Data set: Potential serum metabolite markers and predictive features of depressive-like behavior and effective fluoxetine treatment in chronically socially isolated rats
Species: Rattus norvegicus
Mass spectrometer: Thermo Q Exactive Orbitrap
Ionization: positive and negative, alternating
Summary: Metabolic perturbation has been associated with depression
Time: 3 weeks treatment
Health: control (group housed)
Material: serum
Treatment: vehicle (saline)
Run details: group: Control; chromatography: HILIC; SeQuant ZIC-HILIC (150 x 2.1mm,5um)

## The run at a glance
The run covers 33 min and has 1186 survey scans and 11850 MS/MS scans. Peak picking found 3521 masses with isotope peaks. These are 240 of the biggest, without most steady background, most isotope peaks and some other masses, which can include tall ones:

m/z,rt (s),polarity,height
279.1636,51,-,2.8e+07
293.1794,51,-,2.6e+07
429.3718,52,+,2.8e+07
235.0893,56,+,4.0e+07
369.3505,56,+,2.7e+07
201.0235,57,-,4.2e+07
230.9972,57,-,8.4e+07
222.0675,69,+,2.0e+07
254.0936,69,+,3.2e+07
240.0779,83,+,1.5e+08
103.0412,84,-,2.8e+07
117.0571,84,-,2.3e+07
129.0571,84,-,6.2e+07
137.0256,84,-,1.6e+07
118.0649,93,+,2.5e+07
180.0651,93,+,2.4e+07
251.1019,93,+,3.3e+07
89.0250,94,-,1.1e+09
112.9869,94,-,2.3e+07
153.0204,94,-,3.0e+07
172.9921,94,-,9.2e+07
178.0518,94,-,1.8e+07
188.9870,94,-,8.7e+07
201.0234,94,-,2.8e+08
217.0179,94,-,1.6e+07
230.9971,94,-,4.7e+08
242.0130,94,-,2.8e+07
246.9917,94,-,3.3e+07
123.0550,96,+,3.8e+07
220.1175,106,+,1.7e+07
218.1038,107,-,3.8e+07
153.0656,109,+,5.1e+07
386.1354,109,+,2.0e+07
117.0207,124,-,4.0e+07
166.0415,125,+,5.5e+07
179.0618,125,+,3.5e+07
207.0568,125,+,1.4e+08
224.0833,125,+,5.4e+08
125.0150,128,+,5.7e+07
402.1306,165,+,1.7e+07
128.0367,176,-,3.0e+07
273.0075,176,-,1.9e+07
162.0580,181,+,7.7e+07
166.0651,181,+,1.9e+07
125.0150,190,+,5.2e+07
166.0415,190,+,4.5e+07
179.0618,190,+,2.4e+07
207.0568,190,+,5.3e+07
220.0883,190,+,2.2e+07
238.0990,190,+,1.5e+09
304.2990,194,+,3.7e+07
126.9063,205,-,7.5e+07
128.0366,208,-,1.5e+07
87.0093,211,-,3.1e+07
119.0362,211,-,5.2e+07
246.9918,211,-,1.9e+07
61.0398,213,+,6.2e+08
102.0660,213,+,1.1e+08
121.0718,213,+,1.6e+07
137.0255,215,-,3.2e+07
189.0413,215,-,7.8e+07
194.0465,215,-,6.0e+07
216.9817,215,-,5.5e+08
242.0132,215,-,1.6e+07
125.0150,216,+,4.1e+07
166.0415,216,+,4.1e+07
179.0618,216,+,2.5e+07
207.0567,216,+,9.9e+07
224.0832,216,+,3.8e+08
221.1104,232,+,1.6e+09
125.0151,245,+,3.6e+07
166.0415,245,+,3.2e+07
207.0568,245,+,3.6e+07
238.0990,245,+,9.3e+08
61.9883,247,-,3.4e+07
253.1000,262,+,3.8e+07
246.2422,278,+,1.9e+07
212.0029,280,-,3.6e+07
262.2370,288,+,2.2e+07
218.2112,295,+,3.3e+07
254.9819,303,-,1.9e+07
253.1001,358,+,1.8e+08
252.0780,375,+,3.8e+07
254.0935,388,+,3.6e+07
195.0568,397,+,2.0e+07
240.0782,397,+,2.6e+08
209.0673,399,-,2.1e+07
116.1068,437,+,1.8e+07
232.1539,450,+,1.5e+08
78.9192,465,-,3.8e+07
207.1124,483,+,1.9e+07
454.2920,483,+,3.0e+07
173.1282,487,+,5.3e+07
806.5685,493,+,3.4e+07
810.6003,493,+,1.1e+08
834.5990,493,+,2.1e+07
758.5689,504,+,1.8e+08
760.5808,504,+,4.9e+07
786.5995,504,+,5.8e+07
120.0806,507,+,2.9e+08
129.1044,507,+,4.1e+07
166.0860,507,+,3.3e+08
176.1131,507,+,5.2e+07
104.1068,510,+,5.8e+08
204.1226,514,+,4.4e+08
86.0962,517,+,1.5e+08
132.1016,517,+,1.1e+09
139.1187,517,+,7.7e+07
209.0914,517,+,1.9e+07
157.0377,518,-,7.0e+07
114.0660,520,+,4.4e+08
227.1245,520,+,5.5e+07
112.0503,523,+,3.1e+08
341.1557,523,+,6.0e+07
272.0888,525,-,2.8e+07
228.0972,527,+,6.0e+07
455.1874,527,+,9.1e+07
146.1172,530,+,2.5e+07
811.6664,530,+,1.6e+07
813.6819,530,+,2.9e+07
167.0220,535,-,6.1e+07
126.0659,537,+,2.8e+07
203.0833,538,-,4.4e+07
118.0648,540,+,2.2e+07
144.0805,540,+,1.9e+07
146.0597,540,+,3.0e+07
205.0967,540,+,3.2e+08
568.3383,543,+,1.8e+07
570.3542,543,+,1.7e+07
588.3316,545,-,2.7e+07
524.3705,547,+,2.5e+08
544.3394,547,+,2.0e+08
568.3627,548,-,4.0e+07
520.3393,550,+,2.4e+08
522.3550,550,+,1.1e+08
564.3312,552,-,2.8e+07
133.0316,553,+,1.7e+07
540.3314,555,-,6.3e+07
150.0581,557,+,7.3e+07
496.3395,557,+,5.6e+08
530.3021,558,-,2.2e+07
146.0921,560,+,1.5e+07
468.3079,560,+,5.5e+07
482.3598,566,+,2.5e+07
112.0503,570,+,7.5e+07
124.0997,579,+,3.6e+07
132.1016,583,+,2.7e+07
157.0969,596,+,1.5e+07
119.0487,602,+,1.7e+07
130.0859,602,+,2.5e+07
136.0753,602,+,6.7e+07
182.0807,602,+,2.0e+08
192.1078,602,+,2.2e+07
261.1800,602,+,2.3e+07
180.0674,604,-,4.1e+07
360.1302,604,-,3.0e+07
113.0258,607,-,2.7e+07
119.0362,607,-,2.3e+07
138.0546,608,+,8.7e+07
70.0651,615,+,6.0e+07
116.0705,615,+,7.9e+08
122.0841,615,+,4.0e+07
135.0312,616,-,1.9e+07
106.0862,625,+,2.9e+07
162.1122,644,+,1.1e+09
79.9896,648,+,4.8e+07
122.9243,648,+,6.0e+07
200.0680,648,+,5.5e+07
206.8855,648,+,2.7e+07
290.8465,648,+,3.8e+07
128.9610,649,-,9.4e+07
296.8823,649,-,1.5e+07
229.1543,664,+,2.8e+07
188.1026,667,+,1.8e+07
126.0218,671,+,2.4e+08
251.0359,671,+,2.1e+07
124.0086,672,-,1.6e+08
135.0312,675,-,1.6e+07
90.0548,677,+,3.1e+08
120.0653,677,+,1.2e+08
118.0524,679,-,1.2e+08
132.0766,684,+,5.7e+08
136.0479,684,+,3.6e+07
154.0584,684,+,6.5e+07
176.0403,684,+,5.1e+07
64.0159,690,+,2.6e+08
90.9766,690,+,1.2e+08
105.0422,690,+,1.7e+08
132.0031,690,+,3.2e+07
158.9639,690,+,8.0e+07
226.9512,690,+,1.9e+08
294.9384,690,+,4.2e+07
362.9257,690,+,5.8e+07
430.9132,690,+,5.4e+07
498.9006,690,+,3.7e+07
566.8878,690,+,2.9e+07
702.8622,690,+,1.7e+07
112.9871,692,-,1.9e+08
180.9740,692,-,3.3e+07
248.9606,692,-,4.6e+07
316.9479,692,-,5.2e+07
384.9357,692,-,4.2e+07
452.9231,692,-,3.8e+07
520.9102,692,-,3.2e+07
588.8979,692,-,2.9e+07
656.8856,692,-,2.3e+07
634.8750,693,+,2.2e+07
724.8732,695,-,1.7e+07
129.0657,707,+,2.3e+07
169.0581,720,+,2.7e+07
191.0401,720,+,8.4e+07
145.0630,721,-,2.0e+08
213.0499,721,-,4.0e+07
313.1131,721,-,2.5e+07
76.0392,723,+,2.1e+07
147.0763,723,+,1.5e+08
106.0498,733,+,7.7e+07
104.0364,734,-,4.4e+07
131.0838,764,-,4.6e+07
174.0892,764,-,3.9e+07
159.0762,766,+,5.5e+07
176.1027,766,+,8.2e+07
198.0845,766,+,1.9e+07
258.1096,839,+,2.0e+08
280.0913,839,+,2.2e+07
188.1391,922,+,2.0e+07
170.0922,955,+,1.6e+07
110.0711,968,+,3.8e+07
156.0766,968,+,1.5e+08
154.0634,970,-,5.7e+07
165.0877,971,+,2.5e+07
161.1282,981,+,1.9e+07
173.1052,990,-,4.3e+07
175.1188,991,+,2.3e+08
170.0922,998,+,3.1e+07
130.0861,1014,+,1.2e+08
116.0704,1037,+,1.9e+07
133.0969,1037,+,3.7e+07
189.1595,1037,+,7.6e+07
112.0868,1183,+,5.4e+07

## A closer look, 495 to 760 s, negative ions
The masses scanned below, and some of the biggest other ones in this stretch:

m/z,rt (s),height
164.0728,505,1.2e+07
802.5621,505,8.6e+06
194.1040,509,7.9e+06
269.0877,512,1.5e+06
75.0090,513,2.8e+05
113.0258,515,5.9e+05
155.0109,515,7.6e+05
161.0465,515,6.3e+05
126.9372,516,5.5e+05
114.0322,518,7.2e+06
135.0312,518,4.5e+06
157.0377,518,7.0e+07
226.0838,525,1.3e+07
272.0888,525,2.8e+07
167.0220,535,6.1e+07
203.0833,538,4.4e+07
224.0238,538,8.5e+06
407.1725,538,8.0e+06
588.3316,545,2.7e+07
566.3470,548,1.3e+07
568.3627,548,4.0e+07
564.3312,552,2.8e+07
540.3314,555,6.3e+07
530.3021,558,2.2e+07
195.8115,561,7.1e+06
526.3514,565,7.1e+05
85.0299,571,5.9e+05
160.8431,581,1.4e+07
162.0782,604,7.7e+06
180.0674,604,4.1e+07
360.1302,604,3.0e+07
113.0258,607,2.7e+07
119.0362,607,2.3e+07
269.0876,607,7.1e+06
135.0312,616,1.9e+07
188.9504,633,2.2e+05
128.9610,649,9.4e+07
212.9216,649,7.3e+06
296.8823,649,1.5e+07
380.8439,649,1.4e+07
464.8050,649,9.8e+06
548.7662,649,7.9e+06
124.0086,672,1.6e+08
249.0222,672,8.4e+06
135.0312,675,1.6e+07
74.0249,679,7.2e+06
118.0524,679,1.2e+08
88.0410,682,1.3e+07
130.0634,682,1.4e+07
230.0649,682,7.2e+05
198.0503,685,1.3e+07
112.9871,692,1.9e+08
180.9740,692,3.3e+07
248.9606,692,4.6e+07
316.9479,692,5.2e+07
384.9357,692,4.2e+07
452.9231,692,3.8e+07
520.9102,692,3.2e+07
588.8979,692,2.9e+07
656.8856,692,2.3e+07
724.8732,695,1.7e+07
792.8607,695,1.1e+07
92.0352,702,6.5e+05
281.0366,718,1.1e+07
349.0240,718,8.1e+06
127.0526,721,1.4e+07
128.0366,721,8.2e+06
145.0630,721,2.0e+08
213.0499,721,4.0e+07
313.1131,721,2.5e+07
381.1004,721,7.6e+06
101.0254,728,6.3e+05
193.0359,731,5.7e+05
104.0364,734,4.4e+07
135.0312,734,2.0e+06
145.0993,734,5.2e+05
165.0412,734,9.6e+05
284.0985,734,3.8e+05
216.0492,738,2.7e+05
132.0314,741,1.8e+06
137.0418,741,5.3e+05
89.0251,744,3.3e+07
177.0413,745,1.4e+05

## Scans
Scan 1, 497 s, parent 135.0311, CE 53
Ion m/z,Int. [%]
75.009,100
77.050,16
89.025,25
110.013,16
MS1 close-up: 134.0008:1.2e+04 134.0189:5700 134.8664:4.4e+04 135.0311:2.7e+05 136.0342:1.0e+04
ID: Ion formula probably C5H3N4O-. Much of the strong signal is not assigned to this ion.

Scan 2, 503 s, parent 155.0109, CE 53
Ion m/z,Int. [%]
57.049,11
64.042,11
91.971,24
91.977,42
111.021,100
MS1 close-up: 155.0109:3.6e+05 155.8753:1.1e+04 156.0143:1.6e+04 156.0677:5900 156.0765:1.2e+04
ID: Ion formula probably C3H8O5P-.
Candidates for CH5O3P [M+CH3COO]-, with the chance of each:
Methylphosphonic acid, CP(=O)(O)O, p=0.26
not listed, p=0.74
Peak formulas, by exact mass:
111.021 C2H8O3P- (loss of CO2)

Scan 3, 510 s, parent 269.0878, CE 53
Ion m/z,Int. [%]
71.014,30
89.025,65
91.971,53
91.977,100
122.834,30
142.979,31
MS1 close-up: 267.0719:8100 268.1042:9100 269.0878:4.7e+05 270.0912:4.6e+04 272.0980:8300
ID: Ion formula probably C9H17O9-. A better scan would help confirm this. Much of the strong signal is not assigned to this ion.

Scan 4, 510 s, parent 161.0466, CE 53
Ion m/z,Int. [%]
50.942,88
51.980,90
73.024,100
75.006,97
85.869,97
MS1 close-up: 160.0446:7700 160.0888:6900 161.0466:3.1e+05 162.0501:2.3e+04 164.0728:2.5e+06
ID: Ion formula probably C7H5N4O-. This ion alone may not settle the call. Much of the strong signal is not assigned to this ion.

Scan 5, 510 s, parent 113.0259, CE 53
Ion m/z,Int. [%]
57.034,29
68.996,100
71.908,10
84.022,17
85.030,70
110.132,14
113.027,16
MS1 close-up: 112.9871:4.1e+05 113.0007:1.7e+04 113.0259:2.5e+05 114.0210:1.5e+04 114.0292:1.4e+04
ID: Unassigned. The spectrum may be mixed.

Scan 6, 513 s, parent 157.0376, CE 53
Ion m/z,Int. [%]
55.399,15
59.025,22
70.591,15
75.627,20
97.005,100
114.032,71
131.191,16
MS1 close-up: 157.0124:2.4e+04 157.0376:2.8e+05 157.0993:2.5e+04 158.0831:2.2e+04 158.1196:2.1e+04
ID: Composition C4H5N4O3-; not identified further.
Peak formulas, by exact mass:
114.032 C3H4N3O2- (loss of HNCO)
97.005 C3HN2O2- (loss of CH4N2O)

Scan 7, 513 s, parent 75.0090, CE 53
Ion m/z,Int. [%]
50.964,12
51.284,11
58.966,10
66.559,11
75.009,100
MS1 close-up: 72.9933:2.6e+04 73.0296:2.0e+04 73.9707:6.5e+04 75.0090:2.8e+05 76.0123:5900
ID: Composition C2H3O3-; not identified further. A better scan would help confirm this.

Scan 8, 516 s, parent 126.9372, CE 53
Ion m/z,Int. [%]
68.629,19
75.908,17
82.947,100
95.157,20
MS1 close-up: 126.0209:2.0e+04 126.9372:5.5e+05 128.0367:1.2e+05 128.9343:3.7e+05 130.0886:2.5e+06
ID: Likely inorganic or metal-containing ion.

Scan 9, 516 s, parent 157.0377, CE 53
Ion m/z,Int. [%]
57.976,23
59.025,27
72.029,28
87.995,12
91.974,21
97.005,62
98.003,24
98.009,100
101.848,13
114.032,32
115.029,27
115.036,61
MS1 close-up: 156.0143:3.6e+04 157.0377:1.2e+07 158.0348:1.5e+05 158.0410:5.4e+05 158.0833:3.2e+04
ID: C4H5N4O3-; most likely C4H6N4O3 as [M-H]-. No structure assigned. Much of the strong signal is not assigned to this ion.

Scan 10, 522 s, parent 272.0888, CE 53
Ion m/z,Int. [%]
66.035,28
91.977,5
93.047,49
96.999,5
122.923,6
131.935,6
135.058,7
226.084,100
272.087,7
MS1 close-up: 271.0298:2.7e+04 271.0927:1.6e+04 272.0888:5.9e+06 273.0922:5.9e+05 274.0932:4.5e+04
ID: Composition C10H14N3O6-; not identified further.
Peak formulas, by exact mass:
272.087 C10H14N3O6- precursor
226.084 C9H12N3O4- (loss of CH2O2)
135.058 C7H7N2O-
93.047 C5H5N2-
66.035 C4H4N-

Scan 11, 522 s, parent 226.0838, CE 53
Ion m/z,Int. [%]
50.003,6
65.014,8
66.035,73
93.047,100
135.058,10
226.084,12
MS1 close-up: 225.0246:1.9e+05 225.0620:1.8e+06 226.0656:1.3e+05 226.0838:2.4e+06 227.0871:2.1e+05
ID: Appears at about the same time as scan 10, which has this ion among its fragments, so it may be a piece broken off in the ion source. Going by this scan only: [M-H]- of C9H13N3O4, probably Deoxycytidine, N=c1ccn(C2CC(O)C(CO)O2)c(O)n1.
Candidates for C9H13N3O4 [M-H]-, with the chance of each:
Deoxycytidine, N=c1ccn(C2CC(O)C(CO)O2)c(O)n1, p=0.89
not listed, p=0.11
Peak formulas, by exact mass:
226.084 C9H12N3O4- precursor
135.058 C7H7N2O- (loss of C2H5NO3)
93.047 C5H5N2-
66.035 C4H4N-
65.014 C3HN2-
50.003 C3N-

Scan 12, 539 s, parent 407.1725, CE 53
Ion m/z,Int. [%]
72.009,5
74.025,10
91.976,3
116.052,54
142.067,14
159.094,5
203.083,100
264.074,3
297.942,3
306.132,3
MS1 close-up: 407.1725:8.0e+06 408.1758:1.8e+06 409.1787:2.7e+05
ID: Composition C22H23N4O4-; not identified further.
Peak formulas, by exact mass:
203.083 C11H11N2O2-
142.067 C10H8N-
74.025 C2H4NO2-
72.009 C2H2NO2-

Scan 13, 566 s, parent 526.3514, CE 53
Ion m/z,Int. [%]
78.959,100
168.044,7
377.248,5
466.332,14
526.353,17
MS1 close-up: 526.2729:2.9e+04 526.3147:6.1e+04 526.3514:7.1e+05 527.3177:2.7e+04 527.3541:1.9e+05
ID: A weak lead: LPC O-16:0, C24H52NO6P, [M+HCOO]-.
Peak formulas, by exact mass:
526.353 C25H53NO8P- precursor
466.332 C23H49NO6P- (loss of C2H4O2)
377.248 C19H38O5P-
168.044 C4H11NO4P-
78.959 O3P-

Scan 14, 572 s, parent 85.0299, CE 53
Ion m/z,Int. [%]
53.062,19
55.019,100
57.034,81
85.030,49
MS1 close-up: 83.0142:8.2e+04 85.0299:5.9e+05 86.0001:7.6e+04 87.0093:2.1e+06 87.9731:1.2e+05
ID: C4H5O2-; most likely C4H6O2 as [M-H]-. No structure assigned.
Peak formulas, by exact mass:
85.030 C4H5O2- precursor
57.034 C3H5O- (loss of CO)
55.019 C3H3O- (loss of CH2O)

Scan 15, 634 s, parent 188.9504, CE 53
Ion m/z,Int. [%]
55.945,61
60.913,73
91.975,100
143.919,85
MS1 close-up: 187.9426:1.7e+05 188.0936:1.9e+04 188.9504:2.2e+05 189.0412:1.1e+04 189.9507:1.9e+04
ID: Likely inorganic or metal-containing ion.

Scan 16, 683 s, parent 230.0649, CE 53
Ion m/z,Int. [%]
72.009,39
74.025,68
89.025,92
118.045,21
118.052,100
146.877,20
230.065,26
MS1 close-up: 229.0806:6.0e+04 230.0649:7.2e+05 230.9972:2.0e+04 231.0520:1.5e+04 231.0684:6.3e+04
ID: No annotation.

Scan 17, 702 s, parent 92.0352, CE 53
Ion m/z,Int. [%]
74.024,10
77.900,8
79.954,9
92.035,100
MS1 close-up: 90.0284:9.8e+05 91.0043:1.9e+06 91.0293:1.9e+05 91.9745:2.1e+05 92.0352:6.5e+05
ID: Ion formula probably C2H6NO3-.

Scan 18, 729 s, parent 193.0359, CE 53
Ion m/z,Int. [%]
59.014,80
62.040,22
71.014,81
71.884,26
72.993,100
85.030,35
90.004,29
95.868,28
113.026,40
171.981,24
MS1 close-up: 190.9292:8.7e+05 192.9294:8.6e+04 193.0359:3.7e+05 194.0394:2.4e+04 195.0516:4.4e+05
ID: Composition C6H9O7-; not identified further.
Peak formulas, by exact mass:
85.030 C4H5O2-
72.993 C2HO3-
71.014 C3H3O2-
59.014 C2H3O2-

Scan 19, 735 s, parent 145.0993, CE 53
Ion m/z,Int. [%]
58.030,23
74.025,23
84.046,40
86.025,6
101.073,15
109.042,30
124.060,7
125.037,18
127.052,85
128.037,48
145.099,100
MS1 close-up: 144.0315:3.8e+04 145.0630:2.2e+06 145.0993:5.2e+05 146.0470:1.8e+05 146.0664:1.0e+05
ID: No annotation. The spectrum may be mixed.

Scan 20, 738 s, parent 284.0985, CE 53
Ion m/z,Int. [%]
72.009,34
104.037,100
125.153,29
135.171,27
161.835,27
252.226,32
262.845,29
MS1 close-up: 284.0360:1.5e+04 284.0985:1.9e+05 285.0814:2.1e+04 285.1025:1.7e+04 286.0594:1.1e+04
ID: Ion formula probably C9H18NO9-. A better scan would help confirm this. Much of the strong signal is not assigned to this ion.

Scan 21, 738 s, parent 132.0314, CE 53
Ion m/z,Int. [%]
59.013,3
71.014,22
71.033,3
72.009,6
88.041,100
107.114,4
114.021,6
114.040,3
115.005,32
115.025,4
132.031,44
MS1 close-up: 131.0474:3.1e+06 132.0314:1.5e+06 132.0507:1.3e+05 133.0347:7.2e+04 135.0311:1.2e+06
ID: Neutral losses: NH3 to 115.005, CO2 to 88.041.

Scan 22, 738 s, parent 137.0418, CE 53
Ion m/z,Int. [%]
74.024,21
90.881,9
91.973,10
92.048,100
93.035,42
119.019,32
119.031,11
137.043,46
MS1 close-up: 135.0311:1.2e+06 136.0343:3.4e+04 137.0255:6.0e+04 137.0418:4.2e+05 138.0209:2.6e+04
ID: Neutral losses: H2O to 119.031.

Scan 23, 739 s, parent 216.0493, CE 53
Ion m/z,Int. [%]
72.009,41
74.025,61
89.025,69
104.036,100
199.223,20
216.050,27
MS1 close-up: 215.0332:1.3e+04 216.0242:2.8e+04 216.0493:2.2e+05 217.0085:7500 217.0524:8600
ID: Unknown.

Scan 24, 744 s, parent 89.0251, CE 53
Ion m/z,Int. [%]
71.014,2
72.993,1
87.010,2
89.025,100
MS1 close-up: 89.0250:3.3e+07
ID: C3H5O3-; most likely C3H6O3 as [M-H]-. No structure assigned.
Candidates for C3H6O3 [M-H]-, with the chance of each:
Lactic acid, CC(O)C(=O)O, p=0.17
1,1-dihydroxypropan-2-one, CC(=O)C(O)O, p=0.08
Dihydroxyacetone, O=C(CO)CO, p=0.06
prop-2-ene-1,1,2-triol, C=C(O)C(O)O, p=0.05
3,3-dihydroxypropanal, O=CCC(O)O, p=0.04
not listed, p=0.60
Peak formulas, by exact mass:
89.025 C3H5O3- precursor
72.993 C2HO3- (loss of CH4)
71.014 C3H3O2- (loss of H2O)

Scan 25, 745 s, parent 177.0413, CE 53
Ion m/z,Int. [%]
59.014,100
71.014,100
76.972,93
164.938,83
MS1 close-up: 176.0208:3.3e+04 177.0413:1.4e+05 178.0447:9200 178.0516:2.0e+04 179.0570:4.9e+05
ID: Ion formula probably C7H5N4O2-.

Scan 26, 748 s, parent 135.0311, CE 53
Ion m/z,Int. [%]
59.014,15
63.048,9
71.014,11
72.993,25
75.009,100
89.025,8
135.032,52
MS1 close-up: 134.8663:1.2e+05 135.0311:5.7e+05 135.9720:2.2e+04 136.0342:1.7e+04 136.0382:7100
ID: No annotation.

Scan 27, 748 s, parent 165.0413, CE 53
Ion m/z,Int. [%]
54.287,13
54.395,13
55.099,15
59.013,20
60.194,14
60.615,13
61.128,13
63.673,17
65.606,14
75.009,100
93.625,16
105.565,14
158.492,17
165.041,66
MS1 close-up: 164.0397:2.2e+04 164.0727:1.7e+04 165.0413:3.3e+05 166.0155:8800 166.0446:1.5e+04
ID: Composition C5H9O6-; not identified further.

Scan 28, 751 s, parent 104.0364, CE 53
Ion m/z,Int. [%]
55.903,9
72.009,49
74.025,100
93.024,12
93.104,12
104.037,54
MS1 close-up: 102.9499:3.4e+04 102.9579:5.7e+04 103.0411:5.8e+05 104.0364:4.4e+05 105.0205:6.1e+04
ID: No annotation.

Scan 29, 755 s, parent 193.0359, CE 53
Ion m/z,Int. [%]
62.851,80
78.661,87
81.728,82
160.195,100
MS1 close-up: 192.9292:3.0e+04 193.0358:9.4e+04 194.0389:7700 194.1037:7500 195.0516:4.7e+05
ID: Ion formula probably C6H9O7-. This ion alone may not settle the call. Much of the strong signal is not assigned to this ion.

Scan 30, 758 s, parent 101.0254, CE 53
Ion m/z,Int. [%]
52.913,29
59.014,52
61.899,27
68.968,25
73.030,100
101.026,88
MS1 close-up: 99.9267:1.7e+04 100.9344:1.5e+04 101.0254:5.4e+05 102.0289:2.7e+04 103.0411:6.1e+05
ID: No annotation.

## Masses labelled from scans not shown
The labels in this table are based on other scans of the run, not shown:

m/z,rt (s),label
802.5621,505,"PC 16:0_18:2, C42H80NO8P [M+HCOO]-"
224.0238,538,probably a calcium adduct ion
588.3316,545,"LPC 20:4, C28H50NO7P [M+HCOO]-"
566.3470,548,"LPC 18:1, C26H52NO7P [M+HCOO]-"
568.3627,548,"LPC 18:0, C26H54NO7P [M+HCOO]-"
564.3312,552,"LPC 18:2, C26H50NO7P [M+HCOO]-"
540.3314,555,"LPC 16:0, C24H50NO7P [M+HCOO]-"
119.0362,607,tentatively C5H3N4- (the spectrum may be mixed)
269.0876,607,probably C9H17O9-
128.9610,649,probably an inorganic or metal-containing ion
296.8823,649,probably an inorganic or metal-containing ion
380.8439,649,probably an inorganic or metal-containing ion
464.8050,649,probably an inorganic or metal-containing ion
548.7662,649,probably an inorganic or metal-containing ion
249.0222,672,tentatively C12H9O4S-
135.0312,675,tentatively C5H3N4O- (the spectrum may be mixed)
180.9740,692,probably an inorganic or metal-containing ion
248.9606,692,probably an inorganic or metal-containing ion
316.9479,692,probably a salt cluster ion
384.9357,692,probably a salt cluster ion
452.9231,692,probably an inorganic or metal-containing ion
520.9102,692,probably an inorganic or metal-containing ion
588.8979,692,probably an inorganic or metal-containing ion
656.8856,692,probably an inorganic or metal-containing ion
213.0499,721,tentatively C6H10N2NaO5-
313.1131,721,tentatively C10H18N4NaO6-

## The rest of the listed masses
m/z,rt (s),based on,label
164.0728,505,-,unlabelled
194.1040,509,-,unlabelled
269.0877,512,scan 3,tentatively C9H17O9- (the spectrum may be mixed)
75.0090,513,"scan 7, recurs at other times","probably C2H3O3- (perhaps background, or a peak's tail)"
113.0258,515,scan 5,unlabelled
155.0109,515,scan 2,tentatively C3H8O5P-
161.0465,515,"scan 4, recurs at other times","tentatively C7H5N4O- (the spectrum may be mixed) (perhaps background, or a peak's tail)"
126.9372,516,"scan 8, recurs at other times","probably an inorganic or metal-containing ion (perhaps background, or a peak's tail)"
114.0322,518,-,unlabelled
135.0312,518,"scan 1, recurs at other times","tentatively C5H3N4O- (the spectrum may be mixed) (perhaps background, or a peak's tail)"
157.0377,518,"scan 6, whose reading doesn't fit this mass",unlabelled
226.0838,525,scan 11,"likely Deoxycytidine, C9H13N3O4 [M-H]-"
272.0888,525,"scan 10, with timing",probably [M+HCOO]- of the molecule that gives 226.0838 (likely Deoxycytidine)
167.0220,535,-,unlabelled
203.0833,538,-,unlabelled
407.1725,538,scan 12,C22H23N4O4-
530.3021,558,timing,probably [M+Cl]- of the molecule that gives 540.3314 (LPC 16:0)
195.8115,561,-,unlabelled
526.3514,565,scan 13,"tentatively LPC O-16:0, C24H52NO6P [M+HCOO]-"
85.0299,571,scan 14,probably C4H6O2 [M-H]-
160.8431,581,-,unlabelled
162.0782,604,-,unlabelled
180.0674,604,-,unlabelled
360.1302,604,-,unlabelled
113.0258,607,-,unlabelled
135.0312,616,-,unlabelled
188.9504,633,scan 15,probably an inorganic or metal-containing ion
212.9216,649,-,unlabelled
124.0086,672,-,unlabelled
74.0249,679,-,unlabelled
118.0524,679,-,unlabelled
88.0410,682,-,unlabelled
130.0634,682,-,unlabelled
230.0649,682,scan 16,unlabelled
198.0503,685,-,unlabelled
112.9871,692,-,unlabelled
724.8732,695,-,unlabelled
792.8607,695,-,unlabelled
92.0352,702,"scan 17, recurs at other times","tentatively C2H6NO3- (perhaps background, or a peak's tail)"
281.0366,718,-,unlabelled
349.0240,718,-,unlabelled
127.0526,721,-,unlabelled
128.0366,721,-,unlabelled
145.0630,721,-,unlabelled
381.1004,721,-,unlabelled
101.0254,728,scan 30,unlabelled
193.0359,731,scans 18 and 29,C6H9O7-
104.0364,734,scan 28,unlabelled
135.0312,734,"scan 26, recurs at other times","unlabelled (perhaps background, or a peak's tail)"
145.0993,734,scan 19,unlabelled
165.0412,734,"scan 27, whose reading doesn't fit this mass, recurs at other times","unlabelled (perhaps background, or a peak's tail)"
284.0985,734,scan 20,tentatively C9H18NO9- (the spectrum may be mixed)
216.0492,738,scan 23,unlabelled
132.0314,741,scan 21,unlabelled
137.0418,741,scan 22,unlabelled
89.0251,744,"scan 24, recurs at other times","probably C3H6O3 [M-H]- (perhaps background, or a peak's tail)"
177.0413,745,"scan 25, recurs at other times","tentatively C7H5N4O2- (perhaps background, or a peak's tail)"

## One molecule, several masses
- At 525 s, 2 masses probably come from one molecule, likely Deoxycytidine (C9H13N3O4): 226.0838 [M-H]- and 272.0888 [M+HCOO]-.
- At 555 s, 2 masses probably come from one molecule, LPC 16:0 (C24H50NO7P): 540.3314 [M+HCOO]- and 530.3021 [M+Cl]-.